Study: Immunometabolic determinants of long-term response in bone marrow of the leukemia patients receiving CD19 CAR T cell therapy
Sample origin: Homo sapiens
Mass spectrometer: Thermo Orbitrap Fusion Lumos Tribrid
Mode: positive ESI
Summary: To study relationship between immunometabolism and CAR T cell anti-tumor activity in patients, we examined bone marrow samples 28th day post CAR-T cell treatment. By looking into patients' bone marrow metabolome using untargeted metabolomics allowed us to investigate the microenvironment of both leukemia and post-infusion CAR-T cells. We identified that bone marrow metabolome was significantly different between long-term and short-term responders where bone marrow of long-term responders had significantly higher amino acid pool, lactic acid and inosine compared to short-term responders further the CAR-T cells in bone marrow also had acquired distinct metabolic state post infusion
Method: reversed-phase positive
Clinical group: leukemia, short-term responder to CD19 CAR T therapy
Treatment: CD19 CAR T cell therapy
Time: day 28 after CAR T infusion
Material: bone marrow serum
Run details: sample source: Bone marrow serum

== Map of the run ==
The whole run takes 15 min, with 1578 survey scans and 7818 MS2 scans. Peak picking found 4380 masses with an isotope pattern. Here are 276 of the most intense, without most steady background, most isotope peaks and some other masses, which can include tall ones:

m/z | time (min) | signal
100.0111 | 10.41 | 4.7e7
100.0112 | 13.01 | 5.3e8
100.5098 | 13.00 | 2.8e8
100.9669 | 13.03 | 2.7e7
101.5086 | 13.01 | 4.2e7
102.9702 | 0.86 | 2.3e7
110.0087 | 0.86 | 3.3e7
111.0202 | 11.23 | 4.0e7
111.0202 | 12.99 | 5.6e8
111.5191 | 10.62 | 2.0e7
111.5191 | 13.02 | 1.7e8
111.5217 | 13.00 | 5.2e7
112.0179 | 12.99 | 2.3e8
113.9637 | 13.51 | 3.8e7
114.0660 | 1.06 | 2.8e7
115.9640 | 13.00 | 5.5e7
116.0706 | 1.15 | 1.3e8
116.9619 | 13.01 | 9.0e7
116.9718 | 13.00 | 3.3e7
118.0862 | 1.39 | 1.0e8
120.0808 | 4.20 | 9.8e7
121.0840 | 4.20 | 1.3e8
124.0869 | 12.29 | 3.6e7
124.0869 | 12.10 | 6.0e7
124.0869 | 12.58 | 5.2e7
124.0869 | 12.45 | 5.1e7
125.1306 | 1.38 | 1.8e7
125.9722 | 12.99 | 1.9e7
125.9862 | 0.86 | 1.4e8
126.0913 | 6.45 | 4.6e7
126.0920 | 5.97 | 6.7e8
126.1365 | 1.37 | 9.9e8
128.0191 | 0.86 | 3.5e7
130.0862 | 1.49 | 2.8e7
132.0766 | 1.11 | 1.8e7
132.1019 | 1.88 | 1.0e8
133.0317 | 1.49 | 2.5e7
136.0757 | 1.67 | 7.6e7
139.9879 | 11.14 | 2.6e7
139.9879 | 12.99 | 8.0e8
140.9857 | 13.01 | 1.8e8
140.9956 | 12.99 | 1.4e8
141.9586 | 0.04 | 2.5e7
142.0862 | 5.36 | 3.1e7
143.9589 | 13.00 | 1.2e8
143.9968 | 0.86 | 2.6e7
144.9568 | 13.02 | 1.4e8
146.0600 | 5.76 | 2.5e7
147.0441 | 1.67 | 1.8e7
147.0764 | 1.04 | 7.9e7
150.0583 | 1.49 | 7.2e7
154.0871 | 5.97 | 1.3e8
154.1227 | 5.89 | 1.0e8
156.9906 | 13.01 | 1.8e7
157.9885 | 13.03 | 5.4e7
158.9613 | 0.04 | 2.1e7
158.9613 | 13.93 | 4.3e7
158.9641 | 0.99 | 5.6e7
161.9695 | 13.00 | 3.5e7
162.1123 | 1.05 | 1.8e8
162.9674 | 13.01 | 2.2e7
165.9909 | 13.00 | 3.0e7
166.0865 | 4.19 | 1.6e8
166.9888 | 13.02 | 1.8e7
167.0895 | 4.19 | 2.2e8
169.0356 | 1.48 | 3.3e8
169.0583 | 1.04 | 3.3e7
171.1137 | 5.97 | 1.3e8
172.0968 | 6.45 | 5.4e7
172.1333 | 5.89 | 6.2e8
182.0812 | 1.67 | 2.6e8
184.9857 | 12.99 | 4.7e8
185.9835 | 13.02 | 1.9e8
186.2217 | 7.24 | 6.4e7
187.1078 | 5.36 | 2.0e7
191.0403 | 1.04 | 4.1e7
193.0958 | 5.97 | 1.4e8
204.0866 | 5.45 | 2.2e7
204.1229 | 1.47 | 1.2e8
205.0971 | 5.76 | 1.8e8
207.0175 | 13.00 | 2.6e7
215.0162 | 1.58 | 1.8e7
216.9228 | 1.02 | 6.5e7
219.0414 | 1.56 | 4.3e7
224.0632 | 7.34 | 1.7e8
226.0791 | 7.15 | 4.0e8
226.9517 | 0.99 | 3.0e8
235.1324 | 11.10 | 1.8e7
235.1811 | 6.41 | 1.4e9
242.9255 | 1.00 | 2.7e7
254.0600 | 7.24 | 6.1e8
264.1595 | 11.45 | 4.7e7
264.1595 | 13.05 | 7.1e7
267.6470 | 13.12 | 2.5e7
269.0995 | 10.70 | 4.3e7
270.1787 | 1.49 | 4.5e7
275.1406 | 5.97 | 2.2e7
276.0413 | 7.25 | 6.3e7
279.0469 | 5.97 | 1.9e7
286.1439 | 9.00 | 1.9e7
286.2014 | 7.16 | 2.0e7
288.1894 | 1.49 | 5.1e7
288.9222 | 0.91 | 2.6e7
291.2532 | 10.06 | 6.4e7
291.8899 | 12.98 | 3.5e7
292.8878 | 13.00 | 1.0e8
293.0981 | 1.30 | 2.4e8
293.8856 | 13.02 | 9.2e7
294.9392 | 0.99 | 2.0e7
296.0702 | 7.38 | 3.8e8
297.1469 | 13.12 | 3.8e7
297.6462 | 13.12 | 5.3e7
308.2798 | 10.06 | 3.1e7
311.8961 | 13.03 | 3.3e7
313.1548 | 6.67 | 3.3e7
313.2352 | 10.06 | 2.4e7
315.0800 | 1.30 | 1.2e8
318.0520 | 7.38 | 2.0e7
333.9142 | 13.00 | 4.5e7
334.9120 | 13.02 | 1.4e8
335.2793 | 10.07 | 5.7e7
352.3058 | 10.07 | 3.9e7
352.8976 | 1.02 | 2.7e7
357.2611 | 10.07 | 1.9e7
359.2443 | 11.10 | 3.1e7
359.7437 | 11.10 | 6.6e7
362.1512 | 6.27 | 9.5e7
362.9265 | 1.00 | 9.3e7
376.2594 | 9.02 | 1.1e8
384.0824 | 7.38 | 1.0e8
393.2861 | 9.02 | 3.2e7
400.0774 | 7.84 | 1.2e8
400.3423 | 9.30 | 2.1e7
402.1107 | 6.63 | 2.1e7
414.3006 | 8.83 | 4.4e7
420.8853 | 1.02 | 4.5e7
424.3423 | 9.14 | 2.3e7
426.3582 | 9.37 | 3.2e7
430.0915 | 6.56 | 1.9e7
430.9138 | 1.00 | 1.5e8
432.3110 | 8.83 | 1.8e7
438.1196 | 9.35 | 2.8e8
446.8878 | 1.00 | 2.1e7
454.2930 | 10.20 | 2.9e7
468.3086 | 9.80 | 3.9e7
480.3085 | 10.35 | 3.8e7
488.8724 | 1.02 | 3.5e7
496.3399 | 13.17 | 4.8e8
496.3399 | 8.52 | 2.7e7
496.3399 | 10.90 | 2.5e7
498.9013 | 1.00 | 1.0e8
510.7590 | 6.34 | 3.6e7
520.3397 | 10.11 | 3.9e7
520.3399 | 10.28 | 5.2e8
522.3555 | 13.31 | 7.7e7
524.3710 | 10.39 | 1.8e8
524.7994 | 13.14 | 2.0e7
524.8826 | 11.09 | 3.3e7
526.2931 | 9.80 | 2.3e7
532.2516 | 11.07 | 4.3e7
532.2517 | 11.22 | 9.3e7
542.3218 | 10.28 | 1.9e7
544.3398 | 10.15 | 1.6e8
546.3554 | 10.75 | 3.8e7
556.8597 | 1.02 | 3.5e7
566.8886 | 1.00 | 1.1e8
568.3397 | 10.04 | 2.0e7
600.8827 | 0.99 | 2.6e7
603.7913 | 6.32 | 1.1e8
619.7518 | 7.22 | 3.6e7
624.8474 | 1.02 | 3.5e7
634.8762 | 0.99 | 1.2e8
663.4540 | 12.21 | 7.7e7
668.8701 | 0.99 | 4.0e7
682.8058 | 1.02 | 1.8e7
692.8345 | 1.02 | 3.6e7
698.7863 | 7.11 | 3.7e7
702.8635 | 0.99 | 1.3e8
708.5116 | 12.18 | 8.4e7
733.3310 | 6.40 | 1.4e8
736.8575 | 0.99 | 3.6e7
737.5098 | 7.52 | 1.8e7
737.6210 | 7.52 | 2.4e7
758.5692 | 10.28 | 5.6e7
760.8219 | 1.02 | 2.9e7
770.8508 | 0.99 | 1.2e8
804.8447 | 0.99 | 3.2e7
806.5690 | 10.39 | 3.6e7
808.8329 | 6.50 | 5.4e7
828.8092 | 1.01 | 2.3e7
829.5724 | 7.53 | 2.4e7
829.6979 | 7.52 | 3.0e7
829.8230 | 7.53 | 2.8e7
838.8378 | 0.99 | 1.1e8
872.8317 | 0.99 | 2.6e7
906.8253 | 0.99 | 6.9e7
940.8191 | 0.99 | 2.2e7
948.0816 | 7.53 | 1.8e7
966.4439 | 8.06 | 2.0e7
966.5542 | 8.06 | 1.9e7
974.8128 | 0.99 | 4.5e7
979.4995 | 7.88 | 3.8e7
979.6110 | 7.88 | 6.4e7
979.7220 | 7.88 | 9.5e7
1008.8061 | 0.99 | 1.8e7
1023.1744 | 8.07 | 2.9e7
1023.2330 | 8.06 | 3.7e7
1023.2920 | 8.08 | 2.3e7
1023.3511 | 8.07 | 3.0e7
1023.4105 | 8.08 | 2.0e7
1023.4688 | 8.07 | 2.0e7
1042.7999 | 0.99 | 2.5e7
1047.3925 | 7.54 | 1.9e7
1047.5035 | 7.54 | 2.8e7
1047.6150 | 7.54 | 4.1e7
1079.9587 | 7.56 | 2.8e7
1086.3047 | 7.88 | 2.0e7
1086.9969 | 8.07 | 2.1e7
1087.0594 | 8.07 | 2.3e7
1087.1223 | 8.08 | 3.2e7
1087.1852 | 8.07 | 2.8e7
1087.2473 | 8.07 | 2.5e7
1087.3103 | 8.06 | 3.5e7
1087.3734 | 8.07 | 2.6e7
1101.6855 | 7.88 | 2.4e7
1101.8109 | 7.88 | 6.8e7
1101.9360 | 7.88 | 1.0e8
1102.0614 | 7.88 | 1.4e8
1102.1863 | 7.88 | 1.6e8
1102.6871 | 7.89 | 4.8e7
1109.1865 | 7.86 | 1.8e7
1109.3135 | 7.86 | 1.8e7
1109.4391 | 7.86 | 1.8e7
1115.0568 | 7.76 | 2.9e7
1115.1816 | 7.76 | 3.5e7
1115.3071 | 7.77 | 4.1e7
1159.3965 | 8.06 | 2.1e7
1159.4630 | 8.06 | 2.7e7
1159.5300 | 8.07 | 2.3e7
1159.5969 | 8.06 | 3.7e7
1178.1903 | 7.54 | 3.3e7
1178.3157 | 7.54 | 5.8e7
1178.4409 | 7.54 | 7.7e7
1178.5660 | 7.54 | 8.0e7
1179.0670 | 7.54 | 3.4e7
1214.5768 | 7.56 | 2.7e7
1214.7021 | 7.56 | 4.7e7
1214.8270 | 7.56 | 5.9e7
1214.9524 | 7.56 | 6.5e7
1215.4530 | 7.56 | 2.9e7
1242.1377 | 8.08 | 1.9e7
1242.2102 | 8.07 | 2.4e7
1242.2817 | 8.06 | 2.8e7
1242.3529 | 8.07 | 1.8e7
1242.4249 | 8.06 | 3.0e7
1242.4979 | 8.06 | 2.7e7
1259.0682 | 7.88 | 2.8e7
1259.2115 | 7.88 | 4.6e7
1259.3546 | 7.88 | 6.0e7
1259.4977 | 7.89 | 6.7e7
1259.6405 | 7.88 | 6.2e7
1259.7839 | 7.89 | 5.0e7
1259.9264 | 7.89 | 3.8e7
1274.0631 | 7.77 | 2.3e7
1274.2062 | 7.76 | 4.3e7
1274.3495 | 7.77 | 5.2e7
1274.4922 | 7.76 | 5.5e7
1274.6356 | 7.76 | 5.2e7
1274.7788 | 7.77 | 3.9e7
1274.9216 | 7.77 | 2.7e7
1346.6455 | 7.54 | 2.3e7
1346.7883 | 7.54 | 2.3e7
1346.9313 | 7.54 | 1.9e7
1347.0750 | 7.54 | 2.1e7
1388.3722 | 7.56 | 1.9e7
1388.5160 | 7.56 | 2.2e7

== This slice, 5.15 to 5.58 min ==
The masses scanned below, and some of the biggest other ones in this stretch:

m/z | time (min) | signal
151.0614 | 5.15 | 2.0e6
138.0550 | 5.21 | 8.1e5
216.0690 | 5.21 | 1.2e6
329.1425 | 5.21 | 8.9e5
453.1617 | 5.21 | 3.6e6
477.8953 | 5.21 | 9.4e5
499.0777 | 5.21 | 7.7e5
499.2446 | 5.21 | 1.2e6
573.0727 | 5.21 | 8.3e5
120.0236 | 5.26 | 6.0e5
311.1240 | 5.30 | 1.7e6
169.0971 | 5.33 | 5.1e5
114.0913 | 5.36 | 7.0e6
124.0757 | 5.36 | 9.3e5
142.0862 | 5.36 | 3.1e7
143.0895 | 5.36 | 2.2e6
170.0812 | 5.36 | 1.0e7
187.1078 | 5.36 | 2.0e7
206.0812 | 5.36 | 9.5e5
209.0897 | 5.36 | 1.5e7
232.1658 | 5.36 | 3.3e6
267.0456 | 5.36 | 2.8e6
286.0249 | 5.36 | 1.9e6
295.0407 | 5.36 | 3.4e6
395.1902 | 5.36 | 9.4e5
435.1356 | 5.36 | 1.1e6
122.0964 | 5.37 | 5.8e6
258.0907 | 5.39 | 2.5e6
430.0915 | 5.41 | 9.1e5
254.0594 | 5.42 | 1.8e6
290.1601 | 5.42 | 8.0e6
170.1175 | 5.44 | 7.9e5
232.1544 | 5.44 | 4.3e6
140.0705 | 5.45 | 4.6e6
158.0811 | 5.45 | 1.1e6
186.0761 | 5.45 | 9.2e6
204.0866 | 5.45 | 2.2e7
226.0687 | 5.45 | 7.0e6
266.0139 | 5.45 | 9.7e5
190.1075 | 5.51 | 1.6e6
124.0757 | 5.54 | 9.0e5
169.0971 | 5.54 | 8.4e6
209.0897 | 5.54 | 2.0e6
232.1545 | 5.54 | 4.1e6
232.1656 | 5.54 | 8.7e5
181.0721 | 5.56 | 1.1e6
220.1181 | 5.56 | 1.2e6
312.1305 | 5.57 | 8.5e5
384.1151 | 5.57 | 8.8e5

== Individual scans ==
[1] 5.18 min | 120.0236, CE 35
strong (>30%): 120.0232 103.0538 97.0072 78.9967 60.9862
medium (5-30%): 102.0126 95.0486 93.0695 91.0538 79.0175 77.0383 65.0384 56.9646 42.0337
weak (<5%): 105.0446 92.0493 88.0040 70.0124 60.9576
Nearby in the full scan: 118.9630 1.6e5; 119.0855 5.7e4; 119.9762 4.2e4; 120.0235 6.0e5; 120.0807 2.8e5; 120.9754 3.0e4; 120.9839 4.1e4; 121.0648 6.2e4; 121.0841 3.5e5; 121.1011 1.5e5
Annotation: Mass differences fit H2O to 102.0126. No formula scored well. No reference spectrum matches.

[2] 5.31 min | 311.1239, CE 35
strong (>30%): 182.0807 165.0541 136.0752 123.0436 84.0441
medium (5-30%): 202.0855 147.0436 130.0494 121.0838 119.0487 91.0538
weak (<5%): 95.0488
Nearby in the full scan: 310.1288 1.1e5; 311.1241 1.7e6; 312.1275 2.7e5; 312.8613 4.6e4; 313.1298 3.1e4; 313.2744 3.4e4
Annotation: C14H18N2O6, seen as [M+H]+. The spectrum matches Glutamyltyrosine, NC(CCC(=O)NC(Cc1ccc(O)cc1)C(=O)O)C(=O)O (MSI level 2).
Peak assignments:
- m/z 84.0441 C4H6NO+
- m/z 91.0538 C7H7+ benzyl/tropylium
- m/z 95.0488 C6H7O+ (piece *c1ccc(O)cc1)
- m/z 119.0487 C8H7O+ loss of C6H12N2O5
- m/z 123.0436 C7H7O2+ loss of C7H12N2O4
- m/z 130.0494 C5H8NO3+ (piece *C(=O)CCC(N)C(=O)O)
- m/z 136.0752 C8H10NO+ tyrosine immonium
- m/z 147.0436 C9H7O2+ loss of C5H12N2O4
- m/z 165.0541 C9H9O3+ (piece *C(Cc1ccc(O)cc1)C(=O)O)
- m/z 182.0807 C9H12NO3+ (piece *NC(Cc1ccc(O)cc1)C(=O)O)
- m/z 202.0855 C12H12NO2+ loss of C2H7NO4

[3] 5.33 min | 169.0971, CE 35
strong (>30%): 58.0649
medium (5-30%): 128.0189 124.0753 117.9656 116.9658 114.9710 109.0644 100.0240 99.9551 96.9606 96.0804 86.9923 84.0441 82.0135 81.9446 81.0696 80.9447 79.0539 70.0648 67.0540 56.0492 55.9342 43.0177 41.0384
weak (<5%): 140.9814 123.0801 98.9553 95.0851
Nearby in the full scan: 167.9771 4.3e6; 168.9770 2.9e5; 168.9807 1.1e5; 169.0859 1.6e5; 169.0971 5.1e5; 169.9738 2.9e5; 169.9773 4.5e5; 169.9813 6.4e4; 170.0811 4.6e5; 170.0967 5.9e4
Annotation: Ion formula C8H13N2O2+; adduct and structure open.
Peak assignments:
- m/z 41.0384 C3H5+ loss of C5H8N2O2
- m/z 43.0177 C2H3O+ loss of C6H10N2O
- m/z 56.0492 C3H6N+ loss of C5H7NO2
- m/z 58.0649 C3H8N+ loss of C5H5NO2
- m/z 67.0540 C5H7+ loss of C3H6N2O2
- m/z 70.0648 C4H8N+ loss of C4H5NO2
- m/z 79.0539 C6H7+ loss of C2H6N2O2
- m/z 81.0696 C6H9+ loss of C2H4N2O2
- m/z 84.0441 C4H6NO+ loss of C4H7NO
- m/z 95.0851 C7H11+ loss of CH2N2O2
- m/z 96.0804 C6H10N+ loss of C2H3NO2
- m/z 109.0644 C7H9O+ loss of CH4N2O
- m/z 124.0753 C7H10NO+ loss of CH3NO

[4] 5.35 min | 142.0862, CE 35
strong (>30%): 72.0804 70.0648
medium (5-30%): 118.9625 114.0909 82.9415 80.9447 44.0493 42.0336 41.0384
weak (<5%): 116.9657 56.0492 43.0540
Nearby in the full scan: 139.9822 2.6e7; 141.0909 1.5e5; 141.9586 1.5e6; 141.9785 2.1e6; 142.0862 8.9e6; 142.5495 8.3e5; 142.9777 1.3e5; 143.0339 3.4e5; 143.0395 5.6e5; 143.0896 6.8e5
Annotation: Ion formula C7H12NO2+; adduct and structure open.
Peak assignments:
- m/z 41.0384 C3H5+ loss of C4H7NO2
- m/z 42.0336 C2H4N+ loss of C5H8O2
- m/z 44.0493 C2H6N+ loss of C5H6O2
- m/z 70.0648 C4H8N+ loss of C3H4O2
- m/z 72.0804 C4H10N+ loss of C3H2O2
- m/z 114.0909 C6H12NO+ loss of CO

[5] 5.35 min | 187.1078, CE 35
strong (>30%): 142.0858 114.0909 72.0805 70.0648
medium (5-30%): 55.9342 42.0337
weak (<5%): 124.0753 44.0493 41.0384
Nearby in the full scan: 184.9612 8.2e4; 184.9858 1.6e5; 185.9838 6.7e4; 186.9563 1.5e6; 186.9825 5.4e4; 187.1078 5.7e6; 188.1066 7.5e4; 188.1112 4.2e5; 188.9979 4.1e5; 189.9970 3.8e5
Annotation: Ion C8H15N2O3+, likely [M+H]+ of C8H14N2O3; structure open. Likely class: Carboxylic acids and derivatives.
Peak assignments:
- m/z 42.0337 C2H4N+ loss of C6H11NO3
- m/z 44.0493 C2H6N+ loss of C6H9NO3
- m/z 70.0648 C4H8N+ loss of C4H7NO3
- m/z 72.0805 C4H10N+ loss of C4H5NO3
- m/z 114.0909 C6H12NO+ loss of C2H3NO2
- m/z 142.0858 C7H12NO2+ loss of CH3NO

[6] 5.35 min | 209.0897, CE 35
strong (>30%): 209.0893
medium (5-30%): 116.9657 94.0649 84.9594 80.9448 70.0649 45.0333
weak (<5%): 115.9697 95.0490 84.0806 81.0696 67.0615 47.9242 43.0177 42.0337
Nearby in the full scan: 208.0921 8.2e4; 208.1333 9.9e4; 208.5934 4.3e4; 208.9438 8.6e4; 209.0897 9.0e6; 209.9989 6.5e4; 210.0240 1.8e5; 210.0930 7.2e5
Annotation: Appears at about the same time as scan 5, and the two masses fit one molecule, C8H14N2O3, as [M+H]+ there and [M+Na]+ here. So this ion is probably C8H14N2NaO3+.
Peak assignments:
- m/z 42.0337 C2H4N+ loss of C6H10NNaO3
- m/z 43.0177 C2H3O+ loss of C6H11N2NaO2
- m/z 45.0333 C2H5O+ loss of C6H9N2NaO2
- m/z 70.0649 C4H8N+ loss of C4H6NNaO3
- m/z 81.0696 C6H9+ loss of C2H5N2NaO3
- m/z 84.0806 C5H10N+ loss of C3H4NNaO3
- m/z 94.0649 C6H8N+ loss of C2H6NNaO3
- m/z 95.0490 C6H7O+ loss of C2H7N2NaO2
- m/z 209.0893 C8H14N2NaO3+ (precursor)

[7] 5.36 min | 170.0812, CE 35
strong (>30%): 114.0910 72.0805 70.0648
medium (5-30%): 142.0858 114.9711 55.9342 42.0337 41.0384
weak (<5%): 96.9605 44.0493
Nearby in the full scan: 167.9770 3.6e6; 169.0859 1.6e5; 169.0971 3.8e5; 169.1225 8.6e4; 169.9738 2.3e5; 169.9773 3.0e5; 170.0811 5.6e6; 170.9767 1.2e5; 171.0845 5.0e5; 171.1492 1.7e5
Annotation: Elutes with scan 5, and the two masses fit one molecule, C8H14N2O3, as [M+H]+ there and [M+H-NH3]+ here. The ion is then C8H12NO3+.
Peak assignments:
- m/z 41.0384 C3H5+ loss of C5H7NO3
- m/z 42.0337 C2H4N+ loss of C6H8O3
- m/z 44.0493 C2H6N+ loss of C6H6O3
- m/z 70.0648 C4H8N+ loss of C4H4O3
- m/z 72.0805 C4H10N+ loss of C4H2O3
- m/z 114.0910 C6H12NO+ loss of C2O2
- m/z 142.0858 C7H12NO2+ loss of CO

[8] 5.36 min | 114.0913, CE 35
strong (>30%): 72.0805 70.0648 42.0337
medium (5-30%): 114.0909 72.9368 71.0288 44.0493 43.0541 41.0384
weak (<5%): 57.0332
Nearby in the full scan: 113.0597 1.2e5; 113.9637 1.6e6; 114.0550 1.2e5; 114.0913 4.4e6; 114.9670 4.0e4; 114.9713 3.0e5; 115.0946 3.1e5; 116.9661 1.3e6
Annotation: Comes out with scan 5, whose fragments include this mass, so it may be a piece formed before the scan. From this scan alone: Ion formula C6H12NO+; adduct and structure open.
Peak assignments:
- m/z 41.0384 C3H5+ loss of C3H7NO
- m/z 42.0337 C2H4N+ loss of C4H8O
- m/z 43.0541 C3H7+ loss of C3H5NO
- m/z 44.0493 C2H6N+ loss of C4H6O
- m/z 70.0648 C4H8N+ loss of C2H4O
- m/z 72.0805 C4H10N+ loss of C2H2O
- m/z 114.0909 C6H12NO+ (precursor)

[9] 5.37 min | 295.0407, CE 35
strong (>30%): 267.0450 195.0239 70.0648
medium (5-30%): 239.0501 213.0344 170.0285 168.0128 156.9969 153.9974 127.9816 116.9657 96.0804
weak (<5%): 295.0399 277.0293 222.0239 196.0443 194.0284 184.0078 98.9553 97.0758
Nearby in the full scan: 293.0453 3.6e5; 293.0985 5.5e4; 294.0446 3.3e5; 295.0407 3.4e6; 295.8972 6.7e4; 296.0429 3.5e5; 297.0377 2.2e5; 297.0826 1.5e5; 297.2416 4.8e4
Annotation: C8H11N2O10+ fits the precursor's mass; [M+H]+ of C8H10N2O10. Structure not assigned.
Peak assignments:
- m/z 70.0648 C4H8N+
- m/z 153.9974 C2H4NO7+ loss of C6H7NO3
- m/z 168.0128 C3H6NO7+ loss of C5H5NO3
- m/z 170.0285 C3H8NO7+ loss of C5H3NO3
- m/z 194.0284 C5H8NO7+ loss of C3H3NO3
- m/z 195.0239 C4H7N2O7+ loss of C4H4O3
- m/z 213.0344 C4H9N2O8+ loss of C4H2O2
- m/z 239.0501 C6H11N2O8+ loss of C2O2
- m/z 267.0450 C7H11N2O9+ loss of CO
- m/z 277.0293 C8H9N2O9+ loss of H2O
- m/z 295.0399 C8H11N2O10+ (precursor)

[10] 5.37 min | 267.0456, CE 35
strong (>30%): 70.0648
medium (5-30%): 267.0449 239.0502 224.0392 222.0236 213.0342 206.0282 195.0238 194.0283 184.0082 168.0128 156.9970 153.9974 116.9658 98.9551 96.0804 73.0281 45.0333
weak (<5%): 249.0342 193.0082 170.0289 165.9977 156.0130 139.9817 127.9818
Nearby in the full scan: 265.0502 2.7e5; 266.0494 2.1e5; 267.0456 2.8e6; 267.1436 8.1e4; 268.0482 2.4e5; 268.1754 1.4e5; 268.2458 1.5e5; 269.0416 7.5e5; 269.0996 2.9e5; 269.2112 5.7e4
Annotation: Comes out with scan 9, whose fragments include this mass, so it may be a piece formed before the scan. From this scan alone: Mass differences fit CO to 239.0502, CH3NO to 222.0236. Ranked ion formulas (unconfirmed): C7H11N2O9+ 0.78. If right, neutral C7H10N2O9, [M+H]+. Under C7H11N2O9+: assigned product ions: 239.0502 C6H11N2O8+, 224.0392 C6H10NO8+, 222.0236 C6H8NO8+, 213.0342 C4H9N2O8+, 206.0282 C6H8NO7+, 195.0238 C4H7N2O7+, 194.0283 C5H8NO7+, 184.0082 C3H6NO8+, 168.0128 C3H6NO7+, 165.9977 C3H4NO7+, 153.9974 C2H4NO7+, 73.0281 C3H5O2+, 70.0648 C4H8N+, 45.0333 C2H5O+. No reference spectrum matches.

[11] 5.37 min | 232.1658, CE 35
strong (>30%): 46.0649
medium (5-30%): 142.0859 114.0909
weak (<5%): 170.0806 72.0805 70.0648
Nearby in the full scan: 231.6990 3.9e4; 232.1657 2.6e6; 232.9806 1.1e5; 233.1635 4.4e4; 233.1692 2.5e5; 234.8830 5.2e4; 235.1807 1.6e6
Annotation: Ranked ion formulas (unconfirmed): C10H22N3O3+ 0.87. If right, neutral C10H21N3O3, [M+H]+. Under C10H22N3O3+: peaks explained: 142.0859 C7H12NO2+, 114.0909 C6H12NO+, 72.0805 C4H10N+, 46.0649 C2H8N+. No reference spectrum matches.

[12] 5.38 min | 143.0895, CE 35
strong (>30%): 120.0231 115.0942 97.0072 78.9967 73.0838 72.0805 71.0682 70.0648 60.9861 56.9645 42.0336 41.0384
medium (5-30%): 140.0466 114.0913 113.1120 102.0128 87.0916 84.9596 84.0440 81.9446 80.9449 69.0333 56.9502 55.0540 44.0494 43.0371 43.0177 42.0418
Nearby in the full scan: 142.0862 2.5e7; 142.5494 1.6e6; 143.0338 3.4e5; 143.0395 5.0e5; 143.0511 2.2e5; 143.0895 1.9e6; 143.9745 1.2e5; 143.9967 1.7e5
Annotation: Ion formula C7H12NO2+; adduct and structure open. The selected precursor is its M+1 isotope peak. The spectrum may be mixed.

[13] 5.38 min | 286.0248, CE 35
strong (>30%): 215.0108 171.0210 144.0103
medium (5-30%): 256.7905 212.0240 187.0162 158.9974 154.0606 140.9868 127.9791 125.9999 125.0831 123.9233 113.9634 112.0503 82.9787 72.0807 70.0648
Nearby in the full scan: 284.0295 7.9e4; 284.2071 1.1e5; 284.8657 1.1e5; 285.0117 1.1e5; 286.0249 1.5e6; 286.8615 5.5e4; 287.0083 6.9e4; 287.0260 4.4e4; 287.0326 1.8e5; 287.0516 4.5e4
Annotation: Mass differences fit C2H2O3 to 212.0240. No formula scored well. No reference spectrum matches.

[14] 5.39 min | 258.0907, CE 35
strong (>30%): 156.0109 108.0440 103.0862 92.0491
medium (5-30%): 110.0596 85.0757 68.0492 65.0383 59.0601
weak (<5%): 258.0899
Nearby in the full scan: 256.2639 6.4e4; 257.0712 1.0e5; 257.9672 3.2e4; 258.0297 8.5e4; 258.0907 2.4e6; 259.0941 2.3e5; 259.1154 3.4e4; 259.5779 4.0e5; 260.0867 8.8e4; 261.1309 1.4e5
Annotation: Ion C10H16N3O3S+, likely [M+H]+ of C10H15N3O3S; structure open. Likely class: Benzene and substituted derivatives.
Peak assignments:
- m/z 59.0601 C2H7N2+ loss of C8H9NO3S
- m/z 65.0383 C5H5+ loss of C5H11N3O3S
- m/z 68.0492 C4H6N+ loss of C6H10N2O3S
- m/z 85.0757 C4H9N2+ loss of C6H7NO3S
- m/z 92.0491 C6H6N+ loss of C4H10N2O3S
- m/z 103.0862 C4H11N2O+ loss of C6H5NO2S
- m/z 108.0440 C6H6NO+ loss of C4H10N2O2S
- m/z 110.0596 C6H8NO+ loss of C4H8N2O2S
- m/z 156.0109 C6H6NO2S+ loss of C4H10N2O
- m/z 258.0899 C10H16N3O3S+ (precursor)

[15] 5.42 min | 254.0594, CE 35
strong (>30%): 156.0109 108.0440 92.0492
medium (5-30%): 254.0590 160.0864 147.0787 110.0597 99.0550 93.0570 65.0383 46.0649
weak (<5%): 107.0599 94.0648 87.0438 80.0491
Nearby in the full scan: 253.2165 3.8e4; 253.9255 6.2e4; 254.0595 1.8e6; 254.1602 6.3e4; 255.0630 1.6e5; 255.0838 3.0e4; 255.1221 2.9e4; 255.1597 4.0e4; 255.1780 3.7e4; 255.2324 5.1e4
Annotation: Ion C10H12N3O3S+, likely [M+H]+ of C10H11N3O3S; structure open. Likely class: Benzene and substituted derivatives.
Peak assignments:
- m/z 46.0649 C2H8N+
- m/z 65.0383 C5H5+ loss of C5H7N3O3S
- m/z 80.0491 C5H6N+ loss of C5H6N2O3S
- m/z 92.0492 C6H6N+ loss of C4H6N2O3S
- m/z 93.0570 C6H7N+•
- m/z 99.0550 C4H7N2O+ loss of C6H5NO2S
- m/z 107.0599 C6H7N2+ loss of C4H5NO3S
- m/z 108.0440 C6H6NO+ loss of C4H6N2O2S
- m/z 110.0597 C6H8NO+ loss of C4H4N2O2S
- m/z 156.0109 C6H6NO2S+ loss of C4H6N2O
- m/z 160.0864 C9H10N3+ loss of CH2O3S
- m/z 254.0590 C10H12N3O3S+ (precursor)

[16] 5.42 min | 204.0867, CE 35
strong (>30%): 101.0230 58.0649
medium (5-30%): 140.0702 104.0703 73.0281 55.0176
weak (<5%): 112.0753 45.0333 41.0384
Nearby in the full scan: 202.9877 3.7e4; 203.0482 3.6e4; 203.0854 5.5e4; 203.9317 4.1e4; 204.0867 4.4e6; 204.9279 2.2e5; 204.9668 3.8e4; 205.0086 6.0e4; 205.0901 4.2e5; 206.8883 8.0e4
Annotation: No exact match. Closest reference: 2-(3-carboxypropanoylamino)-3-methylpentanoic acid, CCC(C)C(NC(=O)CCC(=O)O)C(=O)O ([M+H]+ 232.1179), shifted by -28.0313 (-C2H4). (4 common, 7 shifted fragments) Formula C8H13NO5, [M+H]+. The formula is firmer than the structure.
Peak assignments:
- m/z 41.0384 C3H5+ loss of C5H9NO5
- m/z 45.0333 C2H5O+ loss of C6H9NO4
- m/z 55.0176 C3H3O+ loss of C5H11NO4
- m/z 58.0649 C3H8N+ loss of C5H6O5
- m/z 73.0281 C3H5O2+ loss of C5H9NO3
- m/z 101.0230 C4H5O3+ loss of C4H9NO2
- m/z 104.0703 C4H10NO2+ loss of C4H4O3
- m/z 140.0702 C7H10NO2+ loss of CH2O2 + H2O

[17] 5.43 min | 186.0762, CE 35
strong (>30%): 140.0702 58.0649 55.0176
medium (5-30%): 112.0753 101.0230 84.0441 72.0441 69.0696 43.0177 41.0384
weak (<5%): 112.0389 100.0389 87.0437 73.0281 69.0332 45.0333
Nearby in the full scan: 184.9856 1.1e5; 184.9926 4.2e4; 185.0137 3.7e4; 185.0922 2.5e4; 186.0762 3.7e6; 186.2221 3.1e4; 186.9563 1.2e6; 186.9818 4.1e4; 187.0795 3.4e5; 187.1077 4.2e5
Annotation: Appears at about the same time as scan 16, and the two masses fit one molecule, C8H13NO5, as [M+H]+ there and [M+H-H2O]+ here. That would make the ion C8H12NO4+.
Peak assignments:
- m/z 41.0384 C3H5+ loss of C5H7NO4
- m/z 43.0177 C2H3O+ loss of C6H9NO3
- m/z 45.0333 C2H5O+ loss of C6H7NO3
- m/z 55.0176 C3H3O+ loss of C5H9NO3
- m/z 58.0649 C3H8N+ loss of C5H4O4
- m/z 69.0332 C4H5O+ loss of C4H7NO3
- m/z 69.0696 C5H9+ loss of C3H3NO4
- m/z 72.0441 C3H6NO+ loss of C5H6O3
- m/z 84.0441 C4H6NO+ loss of C4H6O3
- m/z 100.0389 C4H6NO2+ loss of C4H6O2
- m/z 101.0230 C4H5O3+ loss of C4H7NO
- m/z 112.0753 C6H10NO+ loss of C2H2O3
- m/z 140.0702 C7H10NO2+ loss of CH2O2

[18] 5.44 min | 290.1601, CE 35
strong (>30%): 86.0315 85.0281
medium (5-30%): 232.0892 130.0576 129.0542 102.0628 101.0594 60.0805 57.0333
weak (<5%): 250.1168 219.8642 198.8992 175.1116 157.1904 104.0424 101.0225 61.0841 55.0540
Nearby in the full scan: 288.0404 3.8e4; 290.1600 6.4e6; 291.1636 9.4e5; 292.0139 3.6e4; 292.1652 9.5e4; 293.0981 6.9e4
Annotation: acylcarnitine; CAR 6:1;O2; C13H23NO6; [M+H]+.
Peak assignments:
- m/z 55.0540 C4H7+
- m/z 57.0333 C3H5O+
- m/z 60.0805 C3H10N+
- m/z 85.0281 C4H5O2+
- m/z 101.0594 C5H9O2+ loss of C8H15NO4
- m/z 129.0542 C6H9O3+ loss of C7H15NO3

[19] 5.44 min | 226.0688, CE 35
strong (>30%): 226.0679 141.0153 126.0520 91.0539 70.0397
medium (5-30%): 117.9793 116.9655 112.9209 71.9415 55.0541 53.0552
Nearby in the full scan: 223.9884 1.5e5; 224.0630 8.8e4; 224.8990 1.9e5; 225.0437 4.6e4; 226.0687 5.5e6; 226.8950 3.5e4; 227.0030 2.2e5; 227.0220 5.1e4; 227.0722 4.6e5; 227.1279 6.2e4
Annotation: Comes out with scan 16, and together they fit one molecule, C8H13NO5, as [M+H]+ there and [M+Na]+ here. So this ion is probably C8H13NNaO5+.
Peak assignments:
- m/z 55.0541 C4H7+ loss of C4H6NNaO5
- m/z 91.0539 C7H7+
- m/z 126.0520 C4H9NNaO2+ loss of C4H4O3
- m/z 141.0153 C4H6NaO4+ loss of C4H7NO
- m/z 226.0679 C8H13NNaO5+ (precursor)

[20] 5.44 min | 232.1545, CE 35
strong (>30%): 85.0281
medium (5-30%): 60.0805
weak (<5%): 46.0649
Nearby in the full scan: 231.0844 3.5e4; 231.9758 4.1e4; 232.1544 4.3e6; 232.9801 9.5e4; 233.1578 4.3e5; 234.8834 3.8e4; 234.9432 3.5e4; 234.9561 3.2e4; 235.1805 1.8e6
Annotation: Ion formula C11H22NO4+; adduct and structure open. Likely class: Fatty Acyls.
Peak assignments:
- m/z 60.0805 C3H10N+ loss of C8H12O4
- m/z 85.0281 C4H5O2+ loss of C7H17NO2

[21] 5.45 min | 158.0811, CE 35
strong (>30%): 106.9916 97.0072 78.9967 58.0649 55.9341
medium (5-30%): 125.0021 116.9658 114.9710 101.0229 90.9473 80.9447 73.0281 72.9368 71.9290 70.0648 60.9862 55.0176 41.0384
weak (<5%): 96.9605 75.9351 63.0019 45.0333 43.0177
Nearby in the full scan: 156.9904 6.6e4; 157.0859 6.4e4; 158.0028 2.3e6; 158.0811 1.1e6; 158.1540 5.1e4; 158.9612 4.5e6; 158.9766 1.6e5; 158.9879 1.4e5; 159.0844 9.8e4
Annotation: Best ion formula, uncertain: C7H12NO3+. Much of the strong signal is not assigned to this ion. The spectrum may be mixed.

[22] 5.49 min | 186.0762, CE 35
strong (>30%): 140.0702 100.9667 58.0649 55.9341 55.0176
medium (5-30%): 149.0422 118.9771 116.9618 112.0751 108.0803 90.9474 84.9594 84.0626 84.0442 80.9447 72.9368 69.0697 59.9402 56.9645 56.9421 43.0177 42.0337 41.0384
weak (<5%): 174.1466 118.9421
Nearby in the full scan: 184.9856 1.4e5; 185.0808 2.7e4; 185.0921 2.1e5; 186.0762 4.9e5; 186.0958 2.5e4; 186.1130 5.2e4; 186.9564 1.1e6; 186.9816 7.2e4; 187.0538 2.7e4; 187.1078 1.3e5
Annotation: Appears at about the same time as scan 16, and together they fit one molecule, C8H13NO5, as [M+H]+ there and [M+H-H2O]+ here. That would make the ion C8H12NO4+.
Peak assignments:
- m/z 41.0384 C3H5+ loss of C5H7NO4
- m/z 42.0337 C2H4N+ loss of C6H8O4
- m/z 43.0177 C2H3O+ loss of C6H9NO3
- m/z 55.0176 C3H3O+ loss of C5H9NO3
- m/z 58.0649 C3H8N+ loss of C5H4O4
- m/z 69.0697 C5H9+ loss of C3H3NO4
- m/z 84.0442 C4H6NO+ loss of C4H6O3
- m/z 108.0803 C7H10N+ loss of CH2O4
- m/z 112.0751 C6H10NO+ loss of C2H2O3
- m/z 140.0702 C7H10NO2+ loss of CH2O2

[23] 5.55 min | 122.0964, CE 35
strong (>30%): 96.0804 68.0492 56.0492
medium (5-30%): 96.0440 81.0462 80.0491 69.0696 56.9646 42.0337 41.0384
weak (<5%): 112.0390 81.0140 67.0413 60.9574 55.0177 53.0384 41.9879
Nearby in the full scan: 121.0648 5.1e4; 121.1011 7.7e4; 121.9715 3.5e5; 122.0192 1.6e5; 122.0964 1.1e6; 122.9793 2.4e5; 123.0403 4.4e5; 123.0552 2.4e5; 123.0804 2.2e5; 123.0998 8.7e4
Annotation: Ion formula C8H12N+; adduct and structure open.
Peak assignments:
- m/z 41.0384 C3H5+ loss of C5H7N
- m/z 42.0337 C2H4N+ loss of C6H8
- m/z 53.0384 C4H5+ loss of C4H7N
- m/z 56.0492 C3H6N+ loss of C5H6
- m/z 68.0492 C4H6N+ loss of C4H6
- m/z 69.0696 C5H9+ loss of C3H3N
- m/z 80.0491 C5H6N+ loss of C3H6
- m/z 96.0804 C6H10N+ loss of C2H2
Candidates for C8H11N [M+H]+, with the chance of each:
- 2,7-dihydro-1H-azonine, C1=CCC=CNCC=C1 (0.08)
- 1-azabicyclo[3.3.1]nona-3,5-diene, C1=CC2=CCCN(C1)C2 (0.04)
- 2,3-dihydro-1H-azonine, C1=CC=CNCCC=C1 (0.04)
- none of these (0.84)

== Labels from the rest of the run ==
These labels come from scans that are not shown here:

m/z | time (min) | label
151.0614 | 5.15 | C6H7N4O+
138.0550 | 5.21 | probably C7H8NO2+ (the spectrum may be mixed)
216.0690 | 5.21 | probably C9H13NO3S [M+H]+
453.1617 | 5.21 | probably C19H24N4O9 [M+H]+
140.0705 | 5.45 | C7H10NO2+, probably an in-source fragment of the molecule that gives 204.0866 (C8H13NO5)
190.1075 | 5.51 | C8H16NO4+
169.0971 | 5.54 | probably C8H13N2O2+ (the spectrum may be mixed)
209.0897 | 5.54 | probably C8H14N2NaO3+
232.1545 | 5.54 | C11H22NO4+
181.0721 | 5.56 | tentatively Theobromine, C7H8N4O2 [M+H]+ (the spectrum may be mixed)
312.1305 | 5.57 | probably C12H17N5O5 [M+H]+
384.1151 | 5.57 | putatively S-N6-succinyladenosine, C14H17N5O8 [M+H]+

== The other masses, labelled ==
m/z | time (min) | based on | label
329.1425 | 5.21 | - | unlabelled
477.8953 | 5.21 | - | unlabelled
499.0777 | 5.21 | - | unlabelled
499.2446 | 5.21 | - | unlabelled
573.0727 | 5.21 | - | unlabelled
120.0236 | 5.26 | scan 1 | unlabelled
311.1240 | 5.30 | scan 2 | putatively Glutamyltyrosine, C14H18N2O6 [M+H]+
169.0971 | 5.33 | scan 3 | C8H13N2O2+
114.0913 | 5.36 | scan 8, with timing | C6H12NO+, probably an in-source fragment of the molecule that gives 187.1078 (C8H14N2O3)
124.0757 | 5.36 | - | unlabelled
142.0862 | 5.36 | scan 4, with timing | C7H12NO2+, probably an in-source fragment of the molecule that gives 187.1078 (C8H14N2O3)
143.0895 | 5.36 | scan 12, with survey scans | probably an isotope peak of 142.0862
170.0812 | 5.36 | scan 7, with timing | probably [M+H-NH3]+ of the molecule that gives 187.1078 (C8H14N2O3)
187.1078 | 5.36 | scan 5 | probably C8H14N2O3 [M+H]+
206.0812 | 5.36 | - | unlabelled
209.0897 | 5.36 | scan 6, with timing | probably [M+Na]+ of the molecule that gives 187.1078 (C8H14N2O3)
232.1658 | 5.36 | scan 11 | unlabelled
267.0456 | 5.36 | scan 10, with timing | probably an in-source fragment of the molecule that gives 295.0407 (C8H10N2O10)
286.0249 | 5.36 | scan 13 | unlabelled
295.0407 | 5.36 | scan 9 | probably C8H10N2O10 [M+H]+
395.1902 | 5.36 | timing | probably [2M+Na]+ of the molecule that gives 187.1078 (C8H14N2O3)
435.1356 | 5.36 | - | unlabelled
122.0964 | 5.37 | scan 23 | C8H12N+
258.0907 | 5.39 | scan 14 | probably C10H15N3O3S [M+H]+
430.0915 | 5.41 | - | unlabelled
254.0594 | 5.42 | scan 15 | probably C10H11N3O3S [M+H]+
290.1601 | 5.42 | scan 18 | CAR 6:1;O2, C13H23NO6 [M+H]+
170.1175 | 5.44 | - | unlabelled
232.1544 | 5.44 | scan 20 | C11H22NO4+
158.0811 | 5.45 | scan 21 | tentatively C7H12NO3+ (the spectrum may be mixed)
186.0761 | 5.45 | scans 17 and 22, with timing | probably [M+H-H2O]+ of the molecule that gives 204.0866 (C8H13NO5)
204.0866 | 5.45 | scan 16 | probably C8H13NO5 [M+H]+
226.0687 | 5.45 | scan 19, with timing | probably [M+Na]+ of the molecule that gives 204.0866 (C8H13NO5)
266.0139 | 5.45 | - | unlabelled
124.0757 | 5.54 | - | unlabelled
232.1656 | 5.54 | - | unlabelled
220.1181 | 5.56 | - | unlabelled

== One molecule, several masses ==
- At 5.36 min, 6 masses probably come from one molecule, C8H14N2O3: 187.1078 [M+H]+, 209.0897 [M+Na]+, 395.1902 [2M+Na]+, 170.0812 [M+H-NH3]+, 114.0913 fragment and 142.0862 fragment.
- At 5.36 min, 2 masses probably come from one molecule, C8H10N2O10: 295.0407 [M+H]+ and 267.0456 fragment.
- At 5.45 min, 4 masses probably come from one molecule, C8H13NO5: 204.0866 [M+H]+, 226.0687 [M+Na]+, 186.0761 [M+H-H2O]+ and 140.0705 fragment.